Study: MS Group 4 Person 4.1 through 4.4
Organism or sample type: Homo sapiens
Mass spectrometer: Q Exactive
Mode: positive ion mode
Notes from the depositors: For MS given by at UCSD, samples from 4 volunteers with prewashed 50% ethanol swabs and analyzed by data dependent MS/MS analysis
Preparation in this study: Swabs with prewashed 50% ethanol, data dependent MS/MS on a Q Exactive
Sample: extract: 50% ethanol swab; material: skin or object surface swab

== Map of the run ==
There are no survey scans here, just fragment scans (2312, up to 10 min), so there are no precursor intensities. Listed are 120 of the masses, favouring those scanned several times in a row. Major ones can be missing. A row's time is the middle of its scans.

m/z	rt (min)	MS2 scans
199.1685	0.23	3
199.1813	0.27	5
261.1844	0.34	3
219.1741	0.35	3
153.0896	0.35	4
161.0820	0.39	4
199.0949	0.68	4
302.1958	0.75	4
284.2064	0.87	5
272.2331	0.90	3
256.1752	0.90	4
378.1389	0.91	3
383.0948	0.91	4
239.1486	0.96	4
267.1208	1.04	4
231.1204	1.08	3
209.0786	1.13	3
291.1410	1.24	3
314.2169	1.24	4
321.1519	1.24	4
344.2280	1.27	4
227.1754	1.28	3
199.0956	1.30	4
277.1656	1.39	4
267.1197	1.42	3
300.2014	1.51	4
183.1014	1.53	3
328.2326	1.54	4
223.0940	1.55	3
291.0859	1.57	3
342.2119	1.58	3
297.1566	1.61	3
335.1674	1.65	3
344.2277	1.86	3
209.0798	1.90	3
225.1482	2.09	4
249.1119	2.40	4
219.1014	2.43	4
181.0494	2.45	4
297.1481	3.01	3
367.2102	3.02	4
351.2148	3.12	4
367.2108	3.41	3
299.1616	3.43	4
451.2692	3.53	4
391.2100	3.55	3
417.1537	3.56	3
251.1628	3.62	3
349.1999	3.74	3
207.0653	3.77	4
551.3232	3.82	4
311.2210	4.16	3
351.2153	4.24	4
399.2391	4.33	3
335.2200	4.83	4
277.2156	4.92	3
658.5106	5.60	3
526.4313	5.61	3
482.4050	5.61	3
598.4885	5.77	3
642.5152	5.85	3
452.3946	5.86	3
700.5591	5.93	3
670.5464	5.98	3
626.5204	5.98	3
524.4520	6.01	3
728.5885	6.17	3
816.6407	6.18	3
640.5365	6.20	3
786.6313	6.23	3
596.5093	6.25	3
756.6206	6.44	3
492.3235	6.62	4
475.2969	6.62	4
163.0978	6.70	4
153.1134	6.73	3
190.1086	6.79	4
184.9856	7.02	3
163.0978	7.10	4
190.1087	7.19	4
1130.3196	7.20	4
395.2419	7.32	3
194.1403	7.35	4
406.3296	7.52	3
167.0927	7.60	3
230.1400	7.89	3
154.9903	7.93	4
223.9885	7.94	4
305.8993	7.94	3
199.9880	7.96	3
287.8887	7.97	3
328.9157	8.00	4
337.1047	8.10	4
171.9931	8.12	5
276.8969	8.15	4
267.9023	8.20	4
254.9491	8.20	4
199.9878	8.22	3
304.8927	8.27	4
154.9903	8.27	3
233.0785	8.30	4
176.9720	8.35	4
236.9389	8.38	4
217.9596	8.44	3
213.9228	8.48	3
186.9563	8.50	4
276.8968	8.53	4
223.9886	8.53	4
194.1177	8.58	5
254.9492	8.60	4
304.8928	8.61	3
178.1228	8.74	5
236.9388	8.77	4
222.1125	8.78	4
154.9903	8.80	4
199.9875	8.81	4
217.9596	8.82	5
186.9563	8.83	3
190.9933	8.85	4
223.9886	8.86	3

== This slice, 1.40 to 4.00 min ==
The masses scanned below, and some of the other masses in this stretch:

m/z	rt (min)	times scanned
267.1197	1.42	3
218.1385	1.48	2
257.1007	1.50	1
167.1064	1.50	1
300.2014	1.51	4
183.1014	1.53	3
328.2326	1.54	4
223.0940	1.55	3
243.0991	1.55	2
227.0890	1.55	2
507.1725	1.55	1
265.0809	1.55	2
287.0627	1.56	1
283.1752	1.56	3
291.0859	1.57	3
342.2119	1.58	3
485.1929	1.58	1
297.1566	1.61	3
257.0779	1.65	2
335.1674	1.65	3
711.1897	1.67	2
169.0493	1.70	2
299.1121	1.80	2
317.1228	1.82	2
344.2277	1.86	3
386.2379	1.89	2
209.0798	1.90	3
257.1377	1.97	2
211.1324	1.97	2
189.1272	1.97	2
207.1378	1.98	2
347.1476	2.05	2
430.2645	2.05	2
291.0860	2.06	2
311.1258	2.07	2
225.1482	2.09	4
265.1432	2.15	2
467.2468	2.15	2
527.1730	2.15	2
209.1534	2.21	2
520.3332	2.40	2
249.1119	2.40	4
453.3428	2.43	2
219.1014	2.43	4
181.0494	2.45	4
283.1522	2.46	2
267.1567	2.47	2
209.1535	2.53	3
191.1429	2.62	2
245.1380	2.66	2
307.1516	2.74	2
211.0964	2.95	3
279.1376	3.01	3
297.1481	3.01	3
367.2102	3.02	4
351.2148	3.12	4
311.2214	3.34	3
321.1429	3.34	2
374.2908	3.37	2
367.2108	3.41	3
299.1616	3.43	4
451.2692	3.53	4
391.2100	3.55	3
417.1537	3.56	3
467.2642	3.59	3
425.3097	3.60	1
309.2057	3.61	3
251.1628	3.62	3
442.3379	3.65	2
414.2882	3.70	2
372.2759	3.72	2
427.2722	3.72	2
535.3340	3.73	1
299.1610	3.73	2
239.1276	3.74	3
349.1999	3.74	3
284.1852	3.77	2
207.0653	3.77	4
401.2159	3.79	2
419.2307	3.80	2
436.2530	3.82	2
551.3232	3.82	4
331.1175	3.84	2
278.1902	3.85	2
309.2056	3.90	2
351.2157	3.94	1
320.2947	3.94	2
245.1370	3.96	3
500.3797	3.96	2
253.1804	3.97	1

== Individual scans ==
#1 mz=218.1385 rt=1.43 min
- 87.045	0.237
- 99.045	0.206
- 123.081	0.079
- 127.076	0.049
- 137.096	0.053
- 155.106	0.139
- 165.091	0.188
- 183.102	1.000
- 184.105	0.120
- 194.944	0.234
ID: Likely formula C10H16O4 ([M+NH4]+, ion C10H20NO4+).
Fragment ions:
- 87.045 C4H7O2+
- 99.045 C5H7O2+
- 123.081 C8H11O+
- 127.076 C7H11O2+ loss of C3H9NO2
- 137.096 C9H13O+
- 155.106 C9H15O2+ loss of CH5NO2
- 165.091 C10H13O2+ loss of 2 H2O + NH3
- 183.102 C10H15O3+ loss of H2O + NH3
Candidates for C10H16O4 [M+NH4]+, with the chance of each:
- 6,9-dioxo-decanoic acid, CC(=O)CCC(=O)CCCCC(=O)O: 17%
- none of these: 83%

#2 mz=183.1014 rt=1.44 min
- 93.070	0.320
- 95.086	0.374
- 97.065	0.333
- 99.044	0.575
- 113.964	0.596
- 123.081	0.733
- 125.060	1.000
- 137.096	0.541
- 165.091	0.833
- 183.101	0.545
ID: Appears at about the same time as scan 1, and together they fit one molecule, C10H16O4, as [M+NH4]+ there and [M+H-H2O]+ here. The ion is then C10H15O3+.
Fragment ions:
- 93.070 C7H9+ loss of C3H6O3
- 95.086 C7H11+ loss of C3H4O3
- 97.065 C6H9O+ loss of C4H6O2
- 99.044 C5H7O2+ loss of C5H8O
- 123.081 C8H11O+ loss of C2H4O2
- 125.060 C7H9O2+ loss of C3H6O
- 137.096 C9H13O+ loss of CH2O2
- 165.091 C10H13O2+ loss of H2O
- 183.101 C10H15O3+ (precursor)

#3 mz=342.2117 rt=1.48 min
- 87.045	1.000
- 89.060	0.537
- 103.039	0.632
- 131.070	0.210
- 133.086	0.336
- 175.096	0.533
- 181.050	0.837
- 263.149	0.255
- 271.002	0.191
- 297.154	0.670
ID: Likely formula C14H28O8 ([M+NH4]+, ion C14H32NO8+).
Fragment ions:
- 87.045 C4H7O2+
- 89.060 C4H9O2+
- 103.039 C4H7O3+
- 131.070 C6H11O3+
- 175.096 C8H15O4+
- 181.050 C9H9O4+
- 263.149 C12H23O6+
- 297.154 C12H25O8+ loss of C2H7N

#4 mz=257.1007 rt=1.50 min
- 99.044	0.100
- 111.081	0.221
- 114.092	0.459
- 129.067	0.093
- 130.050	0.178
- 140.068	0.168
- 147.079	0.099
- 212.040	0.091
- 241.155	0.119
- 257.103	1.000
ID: Tentative formulas, best first: C11H14N4NaO2+, score 0.10. Fragments with one fitting formula: 114.092 C6H12NO+, 111.081 C7H11O+, 99.044 C5H7O2+.

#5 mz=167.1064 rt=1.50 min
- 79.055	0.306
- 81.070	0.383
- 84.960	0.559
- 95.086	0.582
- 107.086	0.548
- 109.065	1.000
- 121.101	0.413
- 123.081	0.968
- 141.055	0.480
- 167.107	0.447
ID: Likely formula C10H14O2 ([M+H]+, ion C10H15O2+). This scan alone may not settle the call.
Fragment ions:
- 79.055 C6H7+ loss of C4H8O2
- 81.070 C6H9+ loss of C4H6O2
- 95.086 C7H11+ loss of C3H4O2
- 107.086 C8H11+ loss of C2H4O2
- 109.065 C7H9O+ loss of C3H6O
- 121.101 C9H13+ loss of CH2O2
- 123.081 C8H11O+ loss of C2H4O
- 167.107 C10H15O2+ (precursor)

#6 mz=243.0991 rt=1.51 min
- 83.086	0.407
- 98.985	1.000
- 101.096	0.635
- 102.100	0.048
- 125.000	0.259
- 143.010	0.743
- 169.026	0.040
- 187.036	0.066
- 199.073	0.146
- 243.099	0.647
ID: [M+H]+ of C8H19O6P; best candidate, uncertain: 2-butoxyethyl 2-hydroxyethyl hydrogen phosphate, CCCCOCCOP(=O)(O)OCCO.
Fragment ions:
- 83.086 C6H11+
- 98.985 H4O4P+
- 101.096 C6H13O+
- 125.000 C2H6O4P+
- 143.010 C2H8O5P+
- 187.036 C4H12O6P+ loss of C4H8
- 199.073 C6H16O5P+ loss of C2H4O
- 243.099 C8H20O6P+ (precursor)
Candidates for C8H19O6P [M+H]+, with the chance of each:
- 2-butoxyethyl 2-hydroxyethyl hydrogen phosphate, CCCCOCCOP(=O)(O)OCCO: 63%
- none of these: 37%

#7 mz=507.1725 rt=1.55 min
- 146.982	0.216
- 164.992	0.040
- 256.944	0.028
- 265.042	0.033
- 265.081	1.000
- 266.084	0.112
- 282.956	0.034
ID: Appears at about the same time as scan 6, and together they fit one molecule, C8H19O6P, as [M+H]+ there and [2M+Na]+ here. The ion is then C16H38NaO12P2+.
Fragment ions:
- 164.992 C2H7NaO5P+
- 265.081 C8H19NaO6P+

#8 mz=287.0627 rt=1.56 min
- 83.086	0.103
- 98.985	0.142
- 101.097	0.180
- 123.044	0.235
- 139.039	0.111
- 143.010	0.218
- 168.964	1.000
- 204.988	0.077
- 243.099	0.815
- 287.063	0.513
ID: Elutes with scan 6, and together they fit one molecule, C8H19O6P, as [M+H]+ there and [M+2Na-H]+ here. Going by this scan only: Likely metal adduct ion.

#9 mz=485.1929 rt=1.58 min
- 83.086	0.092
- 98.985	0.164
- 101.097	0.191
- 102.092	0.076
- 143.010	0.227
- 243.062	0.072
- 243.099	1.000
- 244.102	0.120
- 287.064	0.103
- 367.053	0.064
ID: The ion at 243.099 would be the monomer if this is a proton-bound dimer. Fragments with one fitting formula: 102.092 C5H12NO+, 101.097 C6H13O+, 83.086 C6H11+.

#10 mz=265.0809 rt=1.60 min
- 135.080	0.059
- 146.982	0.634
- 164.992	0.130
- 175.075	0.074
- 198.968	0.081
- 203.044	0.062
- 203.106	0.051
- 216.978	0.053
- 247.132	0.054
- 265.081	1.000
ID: Elutes with scan 6, and the two masses fit one molecule, C8H19O6P, as [M+H]+ there and [M+Na]+ here. [M+Na]+ of C8H19O6P; a weak lead is 2-butoxyethyl 2-hydroxyethyl hydrogen phosphate, CCCCOCCOP(=O)(O)OCCO or something close to it.
Fragment ions:
- 146.982 C2H5NaO4P+
- 164.992 C2H7NaO5P+
- 203.044 C6H13NaO4P+ loss of C2H6O2
- 265.081 C8H19NaO6P+ (precursor)
Candidates for C8H19O6P [M+Na]+, with the chance of each:
- 2-butoxyethyl 2-hydroxyethyl hydrogen phosphate, CCCCOCCOP(=O)(O)OCCO: 42%
- none of these: 58%

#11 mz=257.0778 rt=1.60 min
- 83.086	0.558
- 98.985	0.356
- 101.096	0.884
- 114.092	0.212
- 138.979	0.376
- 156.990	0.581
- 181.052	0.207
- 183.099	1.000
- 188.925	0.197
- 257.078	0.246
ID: Best ion formula, uncertain: C8H18O7P+. Another ion of the same compound would help confirm this.
Fragment ions:
- 83.086 C6H11+
- 98.985 H4O4P+
- 101.096 C6H13O+
- 138.979 C2H4O5P+
- 156.990 C2H6O6P+
- 257.078 C8H18O7P+ (precursor)

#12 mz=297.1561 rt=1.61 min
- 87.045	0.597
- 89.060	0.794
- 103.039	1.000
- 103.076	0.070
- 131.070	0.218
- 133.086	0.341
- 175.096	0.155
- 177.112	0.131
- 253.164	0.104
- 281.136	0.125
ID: Likely magnesium adduct ion: MgC17H23NO2+.

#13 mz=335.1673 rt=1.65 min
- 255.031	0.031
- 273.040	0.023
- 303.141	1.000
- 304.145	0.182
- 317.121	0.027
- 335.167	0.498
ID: Tentative formulas, best first: C19H27O3S+, score 0.12. Losses from the precursor: CH4O to 303.141.

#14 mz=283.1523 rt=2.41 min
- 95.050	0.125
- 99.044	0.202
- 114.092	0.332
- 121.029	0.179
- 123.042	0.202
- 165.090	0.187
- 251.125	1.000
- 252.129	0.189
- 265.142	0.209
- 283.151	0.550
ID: Best ion formula, uncertain: C13H24NaO5+. This scan alone may not settle the call.
Fragment ions:
- 95.050 C6H7O+
- 99.044 C5H7O2+
- 121.029 C7H5O2+
- 123.042 C5H8NaO2+
- 251.125 C12H20NaO4+ loss of CH4O
- 265.142 C13H22NaO4+ loss of H2O
- 283.151 C13H24NaO5+ (precursor)

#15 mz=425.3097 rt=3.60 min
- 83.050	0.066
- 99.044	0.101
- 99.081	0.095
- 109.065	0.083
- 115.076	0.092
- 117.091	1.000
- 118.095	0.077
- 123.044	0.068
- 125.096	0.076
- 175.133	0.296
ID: Likely PPG (7), CC(O)COC(C)COC(C)COC(C)COC(C)COC(C)COC(C)CO or a close isomer (C21H44O8, [M+H]+). Class: Organooxygen compounds.
Fragment ions:
- 83.050 C5H7O+
- 99.044 C5H7O2+
- 99.081 C6H11O+
- 109.065 C7H9O+
- 115.076 C6H11O2+
- 117.091 C6H13O2+
- 123.044 C7H7O2+
- 125.096 C8H13O+
- 175.133 C9H19O3+
Candidates for C21H44O8 [M+H]+, with the chance of each:
- PPG (7), CC(O)COC(C)COC(C)COC(C)COC(C)COC(C)COC(C)CO: 34%
- OCCCOCCCOCCCOCCCOCCCOCCCOCCCO: 5%
- CC(O)COCC(C)OCC(C)OCC(C)OCC(C)OCC(C)OCC(C)O: 4%
- none of these: 57%

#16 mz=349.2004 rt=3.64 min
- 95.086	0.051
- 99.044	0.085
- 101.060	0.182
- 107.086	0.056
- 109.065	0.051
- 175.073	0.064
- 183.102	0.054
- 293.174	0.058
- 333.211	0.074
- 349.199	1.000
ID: Fragments with one fitting formula: 109.065 C7H9O+, 107.086 C8H11+, 101.060 C5H9O2+, 99.044 C5H7O2+, 95.086 C7H11+.

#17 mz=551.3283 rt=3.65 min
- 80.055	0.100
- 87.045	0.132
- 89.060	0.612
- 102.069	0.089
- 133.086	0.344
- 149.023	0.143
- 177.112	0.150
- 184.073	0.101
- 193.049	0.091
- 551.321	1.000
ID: Fragments with one fitting formula: 89.060 C4H9O2+, 87.045 C4H7O2+. Commonly read as 89.060 (polyethylene glycol unit), though other structures fit.

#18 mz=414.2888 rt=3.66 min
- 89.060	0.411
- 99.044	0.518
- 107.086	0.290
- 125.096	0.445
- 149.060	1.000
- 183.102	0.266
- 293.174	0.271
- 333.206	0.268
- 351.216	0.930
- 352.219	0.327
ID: Fragments with one fitting formula: 125.096 C8H13O+, 107.086 C8H11+, 99.044 C5H7O2+, 89.060 C4H9O2+. Commonly read as 89.060 (polyethylene glycol unit), though other structures fit.

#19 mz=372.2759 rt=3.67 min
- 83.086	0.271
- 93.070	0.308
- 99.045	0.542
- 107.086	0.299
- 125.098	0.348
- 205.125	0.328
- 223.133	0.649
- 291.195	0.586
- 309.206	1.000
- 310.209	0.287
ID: Fragments with one fitting formula: 107.086 C8H11+, 99.045 C5H7O2+, 93.070 C7H9+, 83.086 C6H11+.

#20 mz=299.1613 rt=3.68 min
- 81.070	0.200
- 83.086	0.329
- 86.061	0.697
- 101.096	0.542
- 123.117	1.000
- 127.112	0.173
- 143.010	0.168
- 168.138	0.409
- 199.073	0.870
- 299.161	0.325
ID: Likely Bis(2-butoxyethyl) hydrogen phosphate, CCCCOCCOP(=O)(O)OCCOCCCC or a close isomer (C12H27O6P, [M+H]+). Class: Organic phosphoric acids and derivatives. This scan alone may not settle the call.
Fragment ions:
- 81.070 C6H9+
- 83.086 C6H11+
- 101.096 C6H13O+
- 123.117 C9H15+
- 127.112 C8H15O+
- 143.010 C2H8O5P+
- 199.073 C6H16O5P+
- 299.161 C12H28O6P+ (precursor)
Candidates for C12H27O6P [M+H]+, with the chance of each:
- Bis(2-butoxyethyl) hydrogen phosphate, CCCCOCCOP(=O)(O)OCCOCCCC: 28%
- none of these: 72%

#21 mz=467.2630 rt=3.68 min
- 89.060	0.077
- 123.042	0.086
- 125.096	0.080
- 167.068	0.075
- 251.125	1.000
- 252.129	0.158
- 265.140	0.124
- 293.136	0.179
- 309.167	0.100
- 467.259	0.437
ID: Fragments with one fitting formula: 125.096 C8H13O+, 89.060 C4H9O2+.

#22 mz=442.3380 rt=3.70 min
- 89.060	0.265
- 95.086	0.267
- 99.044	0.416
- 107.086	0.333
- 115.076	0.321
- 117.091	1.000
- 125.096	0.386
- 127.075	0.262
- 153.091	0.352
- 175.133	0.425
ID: Appears at about the same time as scan 15, and together they fit one molecule, C21H44O8, as [M+H]+ there and [M+NH4]+ here. [M+NH4]+ of C21H44O8; a weak lead is PPG (7), CC(O)COC(C)COC(C)COC(C)COC(C)COC(C)COC(C)CO or something close to it.
Fragment ions:
- 89.060 C4H9O2+
- 95.086 C7H11+
- 99.044 C5H7O2+
- 107.086 C8H11+
- 115.076 C6H11O2+
- 117.091 C6H13O2+
- 125.096 C8H13O+
- 127.075 C7H11O2+
- 153.091 C9H13O2+
- 175.133 C9H19O3+
Candidates for C21H44O8 [M+NH4]+, with the chance of each:
- PPG (7), CC(O)COC(C)COC(C)COC(C)COC(C)COC(C)COC(C)CO: 21%
- none of these: 79%

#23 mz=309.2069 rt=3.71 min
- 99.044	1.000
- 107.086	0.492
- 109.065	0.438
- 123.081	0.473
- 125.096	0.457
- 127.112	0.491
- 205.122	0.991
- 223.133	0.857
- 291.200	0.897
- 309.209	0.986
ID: Fragments with one fitting formula: 127.112 C8H15O+, 125.096 C8H13O+, 123.081 C8H11O+, 109.065 C7H9O+, 107.086 C8H11+, 99.044 C5H7O2+.

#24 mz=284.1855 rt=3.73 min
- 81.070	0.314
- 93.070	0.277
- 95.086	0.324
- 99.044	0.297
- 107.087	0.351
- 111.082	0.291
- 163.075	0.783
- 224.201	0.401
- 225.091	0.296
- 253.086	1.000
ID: Composition C15H26NO4+; not identified further. This scan alone may not settle the call. Some main peaks are unassigned, so the spectrum may be mixed.

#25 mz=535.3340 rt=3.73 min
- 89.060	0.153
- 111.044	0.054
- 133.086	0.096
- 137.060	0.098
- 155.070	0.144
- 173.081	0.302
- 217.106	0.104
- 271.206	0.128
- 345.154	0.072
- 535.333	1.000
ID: Fragments with one fitting formula: 155.070 C8H11O3+, 111.044 C6H7O2+, 89.060 C4H9O2+. Commonly read as 89.060 (polyethylene glycol unit), though other structures fit.

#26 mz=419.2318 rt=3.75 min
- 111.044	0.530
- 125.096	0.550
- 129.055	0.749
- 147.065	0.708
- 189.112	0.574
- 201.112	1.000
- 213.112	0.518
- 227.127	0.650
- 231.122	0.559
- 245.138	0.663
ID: Likely magnesium adduct ion: MgC17H36N4O4Cl+.

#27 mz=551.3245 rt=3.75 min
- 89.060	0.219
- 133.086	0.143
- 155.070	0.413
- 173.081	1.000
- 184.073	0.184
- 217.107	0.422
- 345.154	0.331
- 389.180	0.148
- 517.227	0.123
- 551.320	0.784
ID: Fragments with one fitting formula: 155.070 C8H11O3+, 89.060 C4H9O2+. Commonly read as 89.060 (polyethylene glycol unit), though other structures fit.

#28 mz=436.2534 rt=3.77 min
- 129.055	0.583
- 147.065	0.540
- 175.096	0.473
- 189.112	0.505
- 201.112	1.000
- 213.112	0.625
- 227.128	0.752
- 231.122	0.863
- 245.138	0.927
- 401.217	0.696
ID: Best ion formula, uncertain: C20H38NO9+.
Fragment ions:
- 129.055 C6H9O3+
- 147.065 C6H11O4+
- 175.096 C8H15O4+
- 189.112 C9H17O4+
- 201.112 C10H17O4+
- 213.112 C11H17O4+
- 227.128 C12H19O4+
- 231.122 C11H19O5+
- 245.138 C12H21O5+
- 401.217 C20H33O8+ loss of H2O + NH3

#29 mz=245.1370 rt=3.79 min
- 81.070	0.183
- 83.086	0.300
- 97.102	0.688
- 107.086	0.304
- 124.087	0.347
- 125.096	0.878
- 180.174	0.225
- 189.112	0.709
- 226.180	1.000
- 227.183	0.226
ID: Fragments with one fitting formula: 125.096 C8H13O+, 124.087 C6H10N3+, 107.086 C8H11+, 97.102 C7H13+, 83.086 C6H11+, 81.070 C6H9+.

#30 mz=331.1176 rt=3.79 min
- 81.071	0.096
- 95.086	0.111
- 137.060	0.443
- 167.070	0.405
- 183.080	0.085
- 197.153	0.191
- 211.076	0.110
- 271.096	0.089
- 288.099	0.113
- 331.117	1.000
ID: Likely formula C18H18O6 ([M+H]+, ion C18H19O6+).
Fragment ions:
- 81.071 C6H9+
- 95.086 C7H11+
- 137.060 C8H9O2+
- 167.070 C9H11O3+
- 183.080 C13H11O+
- 211.076 C14H11O2+
- 271.096 C16H15O4+ loss of C2H4O2
- 288.099 C16H16O5+•
- 331.117 C18H19O6+ (precursor)

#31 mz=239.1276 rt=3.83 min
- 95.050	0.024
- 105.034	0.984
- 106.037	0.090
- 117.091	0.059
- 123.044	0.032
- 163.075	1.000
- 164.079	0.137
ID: Likely formula C13H18O4 ([M+H]+, ion C13H19O4+).
Fragment ions:
- 105.034 C7H5O+
- 117.091 C6H13O2+
- 163.075 C10H11O2+ loss of C3H8O2

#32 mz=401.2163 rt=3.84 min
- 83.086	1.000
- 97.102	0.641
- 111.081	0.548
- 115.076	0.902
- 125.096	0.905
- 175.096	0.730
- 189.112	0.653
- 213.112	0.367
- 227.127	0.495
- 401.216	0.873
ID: Composition C20H33O8+; not identified further. Another ion of the same compound would help confirm this.
Fragment ions:
- 83.086 C6H11+
- 97.102 C7H13+
- 111.081 C7H11O+
- 115.076 C6H11O2+
- 125.096 C8H13O+
- 175.096 C8H15O4+
- 189.112 C9H17O4+
- 213.112 C11H17O4+
- 227.127 C12H19O4+
- 401.216 C20H33O8+ (precursor)

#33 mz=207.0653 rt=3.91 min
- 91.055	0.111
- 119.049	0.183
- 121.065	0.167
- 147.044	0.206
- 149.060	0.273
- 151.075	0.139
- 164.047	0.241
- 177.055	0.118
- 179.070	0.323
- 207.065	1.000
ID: Composition C11H11O4+; not identified further.
Fragment ions:
- 91.055 C7H7+
- 119.049 C8H7O+ loss of C3H4O3
- 121.065 C8H9O+ loss of C3H2O3
- 147.044 C9H7O2+ loss of C2H4O2
- 149.060 C9H9O2+ loss of C2H2O2
- 151.075 C9H11O2+ loss of C2O2
- 164.047 C9H8O3+•
- 177.055 C10H9O3+ loss of CH2O
- 179.070 C10H11O3+ loss of CO
- 207.065 C11H11O4+ (precursor)

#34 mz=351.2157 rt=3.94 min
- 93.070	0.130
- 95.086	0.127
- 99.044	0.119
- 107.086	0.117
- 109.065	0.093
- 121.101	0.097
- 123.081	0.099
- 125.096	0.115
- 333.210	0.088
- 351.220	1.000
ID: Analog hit: FA 18:3;O2 | [M+H-H2O]+ | delta +58.0055 | +C2H2O2. That gives C20H31O5+. The scaffold is a hypothesis.
Fragment ions:
- 93.070 C7H9+
- 95.086 C7H11+
- 107.086 C8H11+
- 109.065 C7H9O+
- 121.101 C9H13+
- 123.081 C8H11O+
- 125.096 C8H13O+
- 351.220 C20H31O5+ (precursor)

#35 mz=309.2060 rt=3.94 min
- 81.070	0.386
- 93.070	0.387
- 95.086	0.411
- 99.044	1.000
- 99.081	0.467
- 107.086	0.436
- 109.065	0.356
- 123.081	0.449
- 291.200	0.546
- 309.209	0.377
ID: Composition C18H29O4+; not identified further.
Fragment ions:
- 81.070 C6H9+
- 93.070 C7H9+
- 95.086 C7H11+
- 99.044 C5H7O2+
- 99.081 C6H11O+
- 107.086 C8H11+
- 109.065 C7H9O+
- 123.081 C8H11O+
- 309.209 C18H29O4+ (precursor)

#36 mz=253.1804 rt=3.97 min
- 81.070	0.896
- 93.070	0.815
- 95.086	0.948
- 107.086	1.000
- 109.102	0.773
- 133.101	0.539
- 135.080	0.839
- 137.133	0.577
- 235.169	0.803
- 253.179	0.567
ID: Likely formula C15H24O3 ([M+H]+, ion C15H25O3+).
Fragment ions:
- 81.070 C6H9+
- 93.070 C7H9+
- 95.086 C7H11+
- 107.086 C8H11+
- 109.102 C8H13+
- 135.080 C9H11O+
- 137.133 C10H17+
- 235.169 C15H23O2+ loss of H2O
- 253.179 C15H25O3+ (precursor)

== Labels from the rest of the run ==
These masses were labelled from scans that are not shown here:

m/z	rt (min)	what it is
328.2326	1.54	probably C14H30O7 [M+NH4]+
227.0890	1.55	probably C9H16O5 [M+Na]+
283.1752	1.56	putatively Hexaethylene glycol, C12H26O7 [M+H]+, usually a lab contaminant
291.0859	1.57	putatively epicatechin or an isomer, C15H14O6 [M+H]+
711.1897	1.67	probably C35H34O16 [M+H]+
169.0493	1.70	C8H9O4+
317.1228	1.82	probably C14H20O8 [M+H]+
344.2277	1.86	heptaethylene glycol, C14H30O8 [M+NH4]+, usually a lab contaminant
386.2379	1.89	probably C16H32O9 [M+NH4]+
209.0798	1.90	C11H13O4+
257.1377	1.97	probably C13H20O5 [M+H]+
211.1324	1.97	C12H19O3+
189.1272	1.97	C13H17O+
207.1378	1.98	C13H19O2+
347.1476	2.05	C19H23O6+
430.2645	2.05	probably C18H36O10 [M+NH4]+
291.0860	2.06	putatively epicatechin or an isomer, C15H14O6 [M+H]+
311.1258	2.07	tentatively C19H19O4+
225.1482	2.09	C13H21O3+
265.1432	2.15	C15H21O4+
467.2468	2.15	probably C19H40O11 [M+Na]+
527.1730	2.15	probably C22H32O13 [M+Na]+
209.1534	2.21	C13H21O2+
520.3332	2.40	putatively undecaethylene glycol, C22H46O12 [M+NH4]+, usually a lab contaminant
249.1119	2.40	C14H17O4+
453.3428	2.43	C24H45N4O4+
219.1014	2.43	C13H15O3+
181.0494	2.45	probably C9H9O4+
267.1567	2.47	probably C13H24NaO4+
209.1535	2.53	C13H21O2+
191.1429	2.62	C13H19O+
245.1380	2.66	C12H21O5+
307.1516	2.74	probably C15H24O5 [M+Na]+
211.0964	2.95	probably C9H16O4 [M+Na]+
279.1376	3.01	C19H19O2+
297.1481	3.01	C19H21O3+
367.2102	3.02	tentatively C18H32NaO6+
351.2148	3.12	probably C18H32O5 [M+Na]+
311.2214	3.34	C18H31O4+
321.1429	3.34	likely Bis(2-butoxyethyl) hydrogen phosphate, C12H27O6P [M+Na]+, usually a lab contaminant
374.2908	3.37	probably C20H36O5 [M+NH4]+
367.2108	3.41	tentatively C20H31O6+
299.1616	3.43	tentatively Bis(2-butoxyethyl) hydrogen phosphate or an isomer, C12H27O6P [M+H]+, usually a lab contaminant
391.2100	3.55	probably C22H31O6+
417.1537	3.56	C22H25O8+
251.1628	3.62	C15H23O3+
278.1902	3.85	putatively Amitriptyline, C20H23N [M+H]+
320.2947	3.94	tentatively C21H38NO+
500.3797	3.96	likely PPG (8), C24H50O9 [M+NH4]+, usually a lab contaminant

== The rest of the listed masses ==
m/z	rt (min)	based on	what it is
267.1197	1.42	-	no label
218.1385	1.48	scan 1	probably C10H16O4 [M+NH4]+
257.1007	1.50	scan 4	no label
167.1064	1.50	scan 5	probably C10H14O2 [M+H]+
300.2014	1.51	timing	probably [M+NH4]+ of the molecule that gives 283.1752 (putatively Hexaethylene glycol), usually a lab contaminant
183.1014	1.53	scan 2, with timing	probably [M+H-H2O]+ of the molecule that gives 218.1385 (C10H16O4)
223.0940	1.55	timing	probably [M+Na]+ of the molecule that gives 218.1385 (C10H16O4)
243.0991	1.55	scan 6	tentatively 2-butoxyethyl 2-hydroxyethyl hydrogen phosphate, C8H19O6P [M+H]+, usually a lab contaminant
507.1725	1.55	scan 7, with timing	probably [2M+Na]+ of the molecule that gives 243.0991 (C8H19O6P), usually a lab contaminant
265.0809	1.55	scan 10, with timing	probably [M+Na]+ of the molecule that gives 243.0991 (C8H19O6P), usually a lab contaminant
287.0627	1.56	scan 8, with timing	probably [M+2Na-H]+ of the molecule that gives 243.0991 (C8H19O6P), usually a lab contaminant
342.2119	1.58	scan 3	probably C14H28O8 [M+NH4]+
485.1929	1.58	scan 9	no label
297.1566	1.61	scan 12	probably a magnesium adduct ion
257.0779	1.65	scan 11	tentatively C8H18O7P+
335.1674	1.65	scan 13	no label
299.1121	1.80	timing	probably [M+H-H2O]+ of the molecule that gives 317.1228 (C14H20O8)
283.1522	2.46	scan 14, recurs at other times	tentatively C13H24NaO5+ (perhaps background, or a peak's tail)
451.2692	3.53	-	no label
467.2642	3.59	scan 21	no label
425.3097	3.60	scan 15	likely PPG (7) or an isomer, C21H44O8 [M+H]+, usually a lab contaminant
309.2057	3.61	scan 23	no label
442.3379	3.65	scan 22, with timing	probably [M+NH4]+ of the molecule that gives 425.3097 (likely PPG (7) or an isomer), usually a lab contaminant
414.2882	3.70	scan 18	no label
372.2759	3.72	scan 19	no label
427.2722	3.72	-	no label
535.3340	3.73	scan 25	no label
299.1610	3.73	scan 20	likely Bis(2-butoxyethyl) hydrogen phosphate or an isomer, C12H27O6P [M+H]+, usually a lab contaminant
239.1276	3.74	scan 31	probably C13H18O4 [M+H]+
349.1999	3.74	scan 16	no label
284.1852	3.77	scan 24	probably C15H26NO4+ (the spectrum may be mixed)
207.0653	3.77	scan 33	C11H11O4+
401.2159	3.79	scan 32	probably C20H33O8+
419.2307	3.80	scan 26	probably a magnesium adduct ion
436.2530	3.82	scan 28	tentatively C20H38NO9+
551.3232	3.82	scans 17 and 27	no label
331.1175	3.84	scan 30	probably C18H18O6 [M+H]+
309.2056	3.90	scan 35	C18H29O4+
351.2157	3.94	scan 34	C20H31O5+
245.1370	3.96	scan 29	no label
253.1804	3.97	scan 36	probably C15H24O3 [M+H]+

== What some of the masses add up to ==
- At 1.48 min, 3 masses probably come from one molecule, C10H16O4: 218.1385 [M+NH4]+, 223.0940 [M+Na]+ and 183.1014 [M+H-H2O]+.
- At 1.55 min, 4 masses probably come from one molecule, tentatively 2-butoxyethyl 2-hydroxyethyl hydrogen phosphate (C8H19O6P), usually a lab contaminant: 243.0991 [M+H]+, 265.0809 [M+Na]+, 287.0627 [M+2Na-H]+ and 507.1725 [2M+Na]+.
- At 1.56 min, 2 masses probably come from one molecule, putatively Hexaethylene glycol (C12H26O7), usually a lab contaminant: 283.1752 [M+H]+ and 300.2014 [M+NH4]+.
- At 1.82 min, 2 masses probably come from one molecule, C14H20O8: 317.1228 [M+H]+ and 299.1121 [M+H-H2O]+.
- At 3.60 min, 2 masses probably come from one molecule, likely PPG (7) or an isomer (C21H44O8), usually a lab contaminant: 425.3097 [M+H]+ and 442.3379 [M+NH4]+.